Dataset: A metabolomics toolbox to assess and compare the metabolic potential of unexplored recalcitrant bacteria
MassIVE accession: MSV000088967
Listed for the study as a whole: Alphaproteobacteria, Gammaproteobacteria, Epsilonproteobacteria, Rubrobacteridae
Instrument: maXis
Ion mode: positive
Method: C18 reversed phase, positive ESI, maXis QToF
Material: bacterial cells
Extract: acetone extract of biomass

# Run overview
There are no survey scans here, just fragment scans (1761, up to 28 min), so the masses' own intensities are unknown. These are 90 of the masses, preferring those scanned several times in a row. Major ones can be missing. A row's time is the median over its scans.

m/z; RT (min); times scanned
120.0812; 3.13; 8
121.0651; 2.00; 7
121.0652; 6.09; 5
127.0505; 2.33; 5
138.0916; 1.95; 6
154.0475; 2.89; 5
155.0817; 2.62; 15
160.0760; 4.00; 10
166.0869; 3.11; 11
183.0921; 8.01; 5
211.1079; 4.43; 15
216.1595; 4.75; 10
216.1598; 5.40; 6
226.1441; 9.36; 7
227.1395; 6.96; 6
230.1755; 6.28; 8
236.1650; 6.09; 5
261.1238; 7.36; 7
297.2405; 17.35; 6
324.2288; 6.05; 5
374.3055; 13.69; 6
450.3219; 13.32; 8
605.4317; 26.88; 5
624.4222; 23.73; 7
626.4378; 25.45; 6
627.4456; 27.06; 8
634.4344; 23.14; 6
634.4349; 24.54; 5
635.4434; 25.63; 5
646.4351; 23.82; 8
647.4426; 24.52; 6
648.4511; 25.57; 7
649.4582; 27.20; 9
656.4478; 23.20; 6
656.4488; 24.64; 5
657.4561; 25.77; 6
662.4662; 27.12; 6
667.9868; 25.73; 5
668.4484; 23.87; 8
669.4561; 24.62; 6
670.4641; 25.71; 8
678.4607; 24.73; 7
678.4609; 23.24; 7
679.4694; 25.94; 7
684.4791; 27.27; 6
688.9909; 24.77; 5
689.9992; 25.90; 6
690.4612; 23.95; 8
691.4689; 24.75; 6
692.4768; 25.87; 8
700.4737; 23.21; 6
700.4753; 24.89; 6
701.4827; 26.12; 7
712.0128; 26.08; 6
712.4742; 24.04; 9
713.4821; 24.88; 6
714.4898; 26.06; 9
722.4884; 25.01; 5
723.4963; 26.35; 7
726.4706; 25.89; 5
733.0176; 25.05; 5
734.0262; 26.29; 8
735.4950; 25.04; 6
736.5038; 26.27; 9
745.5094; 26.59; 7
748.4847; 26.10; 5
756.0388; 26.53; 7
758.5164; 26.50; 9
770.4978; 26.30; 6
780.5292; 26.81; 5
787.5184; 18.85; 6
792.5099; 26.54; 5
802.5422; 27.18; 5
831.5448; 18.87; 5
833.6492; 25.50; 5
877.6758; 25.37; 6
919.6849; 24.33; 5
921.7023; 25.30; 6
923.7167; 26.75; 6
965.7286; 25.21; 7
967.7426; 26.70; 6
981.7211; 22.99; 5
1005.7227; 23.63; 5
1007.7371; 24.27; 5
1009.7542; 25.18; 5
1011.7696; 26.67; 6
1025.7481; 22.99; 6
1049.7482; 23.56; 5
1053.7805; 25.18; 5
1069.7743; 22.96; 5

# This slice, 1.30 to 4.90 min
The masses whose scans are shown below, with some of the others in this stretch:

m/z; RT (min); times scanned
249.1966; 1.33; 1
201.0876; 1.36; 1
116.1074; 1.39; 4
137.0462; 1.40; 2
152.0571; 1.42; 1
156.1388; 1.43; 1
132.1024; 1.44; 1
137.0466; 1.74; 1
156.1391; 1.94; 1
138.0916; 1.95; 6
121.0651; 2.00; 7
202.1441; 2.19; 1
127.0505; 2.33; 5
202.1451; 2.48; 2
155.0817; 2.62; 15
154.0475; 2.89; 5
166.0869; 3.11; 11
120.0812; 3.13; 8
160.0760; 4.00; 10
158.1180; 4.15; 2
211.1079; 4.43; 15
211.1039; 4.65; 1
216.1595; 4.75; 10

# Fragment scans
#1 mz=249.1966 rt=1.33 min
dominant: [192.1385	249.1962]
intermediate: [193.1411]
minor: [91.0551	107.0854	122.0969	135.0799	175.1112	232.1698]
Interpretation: C15H25N2O+; most likely C15H24N2O as [M+H]+. No structure assigned. Estimated probability 1.00.

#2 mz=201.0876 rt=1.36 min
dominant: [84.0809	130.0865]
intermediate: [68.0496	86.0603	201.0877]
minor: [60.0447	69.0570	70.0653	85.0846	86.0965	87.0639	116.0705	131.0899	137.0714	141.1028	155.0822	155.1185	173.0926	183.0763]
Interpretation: C8H13N2O4+; most likely C8H12N2O4 as [M+H]+. No structure assigned. Estimated probability 0.77. Class: Carboxylic acids and derivatives.
Possible structures (probability): O=C1C(CO)N=C(O)C2CC(O)CN12 as [M+H]+: 0.20 | Hydroxyprolyl-Serine, O=C(O)C(CO)NC(=O)C1CC(O)CN1 as [M+H-H2O]+: 0.09 | O=C1C(CO)NC(=O)C2(O)CCCN12 as [M+H]+ (in silico): 0.07 | NC1COC2CCC(C(=O)O)N2C1=O as [M+H]+: 0.03 | other: 0.61

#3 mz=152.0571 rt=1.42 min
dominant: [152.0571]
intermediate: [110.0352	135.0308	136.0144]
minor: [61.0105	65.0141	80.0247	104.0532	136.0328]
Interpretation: Composition C5H6N5O+; not identified further. Estimated probability 1.00. Class: Imidazopyrimidines.

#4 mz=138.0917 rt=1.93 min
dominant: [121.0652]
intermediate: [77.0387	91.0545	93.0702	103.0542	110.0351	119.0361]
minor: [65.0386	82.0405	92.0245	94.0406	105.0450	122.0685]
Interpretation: [M+H]+ of C8H11NO. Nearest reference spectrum Tyramine, Oc1ccc(CCN)cc1; the fit is partial, so an isomer is as likely. Ambiguous: Phenylethanolamine (NCC(O)c1ccccc1) fits too.

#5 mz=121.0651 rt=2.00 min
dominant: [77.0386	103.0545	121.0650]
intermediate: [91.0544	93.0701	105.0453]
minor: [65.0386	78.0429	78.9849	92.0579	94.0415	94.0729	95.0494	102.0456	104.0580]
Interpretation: Elutes with scan 4, and the two masses fit one molecule, C8H11NO, as [M+H]+ there and [M+H-NH3]+ here. That would make the ion C8H9O+.

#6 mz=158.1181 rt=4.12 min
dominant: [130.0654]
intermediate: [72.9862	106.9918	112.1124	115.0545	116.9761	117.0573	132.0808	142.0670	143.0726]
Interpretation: Losses from the precursor: CH2O2 to 112.1124. Best ion formula, uncertain: C8H16NO2+. This spectrum alone may not be enough to confirm it. Much of the strong signal is not assigned to this ion.

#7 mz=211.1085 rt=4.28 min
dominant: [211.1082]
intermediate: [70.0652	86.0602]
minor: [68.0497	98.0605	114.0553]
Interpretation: Tentatively Cyclic-Pro-hyp, O=C1C2CC(O)CN2C(=O)C2CCCN12 or a related isomer (C10H14N2O3, [M+H]+). Estimated probability 0.60. Class: Carboxylic acids and derivatives.

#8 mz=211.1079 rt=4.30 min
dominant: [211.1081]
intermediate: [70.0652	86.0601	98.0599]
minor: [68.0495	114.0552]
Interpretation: Tentatively Cyclic-Pro-hyp, O=C1C2CC(O)CN2C(=O)C2CCCN12 or a related isomer (C10H14N2O3, [M+H]+). Estimated probability 0.60.

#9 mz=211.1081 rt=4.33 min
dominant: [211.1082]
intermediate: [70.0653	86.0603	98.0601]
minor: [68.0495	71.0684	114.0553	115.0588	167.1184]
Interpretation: Tentatively Cyclic-Pro-hyp, O=C1C2CC(O)CN2C(=O)C2CCCN12 or a related isomer (C10H14N2O3, [M+H]+). Estimated probability 0.60. Class: Carboxylic acids and derivatives.

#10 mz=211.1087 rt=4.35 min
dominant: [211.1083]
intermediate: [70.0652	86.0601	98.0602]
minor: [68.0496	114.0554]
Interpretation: Tentatively Cyclic-Pro-hyp, O=C1C2CC(O)CN2C(=O)C2CCCN12 or a related isomer (C10H14N2O3, [M+H]+). Estimated probability 0.60. Class: Carboxylic acids and derivatives.

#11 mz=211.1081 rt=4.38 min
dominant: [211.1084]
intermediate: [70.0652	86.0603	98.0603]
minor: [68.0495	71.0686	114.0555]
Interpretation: Tentatively Cyclic-Pro-hyp, O=C1C2CC(O)CN2C(=O)C2CCCN12 or a related isomer (C10H14N2O3, [M+H]+). Estimated probability 0.60. Class: Carboxylic acids and derivatives.

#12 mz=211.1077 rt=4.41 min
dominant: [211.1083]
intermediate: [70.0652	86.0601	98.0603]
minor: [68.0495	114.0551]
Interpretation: Tentatively Cyclic-Pro-hyp, O=C1C2CC(O)CN2C(=O)C2CCCN12 or a related isomer (C10H14N2O3, [M+H]+). Estimated probability 0.60. Class: Carboxylic acids and derivatives.

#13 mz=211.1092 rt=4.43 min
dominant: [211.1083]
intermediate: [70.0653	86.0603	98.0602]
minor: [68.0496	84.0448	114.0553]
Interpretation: Tentatively Cyclic-Pro-hyp, O=C1C2CC(O)CN2C(=O)C2CCCN12 or a related isomer (C10H14N2O3, [M+H]+). Estimated probability 0.60. Class: Carboxylic acids and derivatives.

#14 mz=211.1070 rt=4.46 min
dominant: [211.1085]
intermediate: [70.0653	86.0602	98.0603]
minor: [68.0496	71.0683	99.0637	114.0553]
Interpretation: Tentatively Cyclic-Pro-hyp, O=C1C2CC(O)CN2C(=O)C2CCCN12 or a related isomer (C10H14N2O3, [M+H]+). Estimated probability 0.60. Class: Carboxylic acids and derivatives.

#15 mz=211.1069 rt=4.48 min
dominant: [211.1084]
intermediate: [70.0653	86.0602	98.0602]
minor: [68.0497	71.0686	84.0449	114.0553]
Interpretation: Tentatively Cyclic-Pro-hyp, O=C1C2CC(O)CN2C(=O)C2CCCN12 or a related isomer (C10H14N2O3, [M+H]+). Estimated probability 0.60. Class: Carboxylic acids and derivatives.

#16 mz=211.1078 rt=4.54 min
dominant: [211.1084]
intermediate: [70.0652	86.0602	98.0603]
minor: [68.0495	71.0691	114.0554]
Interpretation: Tentatively Cyclic-Pro-hyp, O=C1C2CC(O)CN2C(=O)C2CCCN12 or a related isomer (C10H14N2O3, [M+H]+). Estimated probability 0.60. Class: Carboxylic acids and derivatives.

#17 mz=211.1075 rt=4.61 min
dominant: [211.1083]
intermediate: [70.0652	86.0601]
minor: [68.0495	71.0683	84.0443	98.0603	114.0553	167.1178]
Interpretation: Tentatively Cyclic-Pro-hyp, O=C1C2CC(O)CN2C(=O)C2CCCN12 or a related isomer (C10H14N2O3, [M+H]+). Estimated probability 0.60. Class: Carboxylic acids and derivatives.

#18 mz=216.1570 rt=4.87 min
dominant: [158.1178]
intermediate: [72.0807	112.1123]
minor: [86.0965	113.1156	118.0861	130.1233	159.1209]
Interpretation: No formula scored well. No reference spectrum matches.

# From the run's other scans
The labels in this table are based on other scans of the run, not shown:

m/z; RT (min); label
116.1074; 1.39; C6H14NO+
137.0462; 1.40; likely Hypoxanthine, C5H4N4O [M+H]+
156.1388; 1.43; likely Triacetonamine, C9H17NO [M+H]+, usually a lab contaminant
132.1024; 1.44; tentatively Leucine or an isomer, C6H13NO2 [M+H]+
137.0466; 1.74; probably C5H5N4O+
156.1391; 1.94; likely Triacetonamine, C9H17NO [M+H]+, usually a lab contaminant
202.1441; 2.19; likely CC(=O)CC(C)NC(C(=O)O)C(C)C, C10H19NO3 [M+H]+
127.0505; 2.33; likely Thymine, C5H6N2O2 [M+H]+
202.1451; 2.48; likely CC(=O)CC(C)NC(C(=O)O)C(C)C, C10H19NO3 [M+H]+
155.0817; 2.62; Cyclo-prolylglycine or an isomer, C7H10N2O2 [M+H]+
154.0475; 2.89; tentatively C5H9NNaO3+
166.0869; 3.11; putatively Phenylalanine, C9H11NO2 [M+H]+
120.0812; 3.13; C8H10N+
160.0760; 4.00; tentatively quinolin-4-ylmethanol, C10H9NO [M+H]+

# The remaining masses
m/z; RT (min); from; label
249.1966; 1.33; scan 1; probably C15H24N2O [M+H]+
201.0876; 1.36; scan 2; probably C8H12N2O4 [M+H]+
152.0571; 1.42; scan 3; C5H6N5O+
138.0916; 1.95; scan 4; tentatively Tyramine or an isomer, C8H11NO [M+H]+
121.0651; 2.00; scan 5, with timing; probably [M+H-NH3]+ of the molecule that gives 138.0916 (tentatively Tyramine or an isomer)
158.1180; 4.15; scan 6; tentatively C8H16NO2+ (the spectrum may be mixed)
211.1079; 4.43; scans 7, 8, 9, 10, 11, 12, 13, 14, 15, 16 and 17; tentatively Cyclic-Pro-hyp or an isomer, C10H14N2O3 [M+H]+
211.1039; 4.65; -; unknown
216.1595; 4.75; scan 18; unknown

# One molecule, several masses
- At 1.95 min, 2 masses probably come from one molecule, tentatively Tyramine or an isomer (C8H11NO): 138.0916 [M+H]+ and 121.0651 [M+H-NH3]+.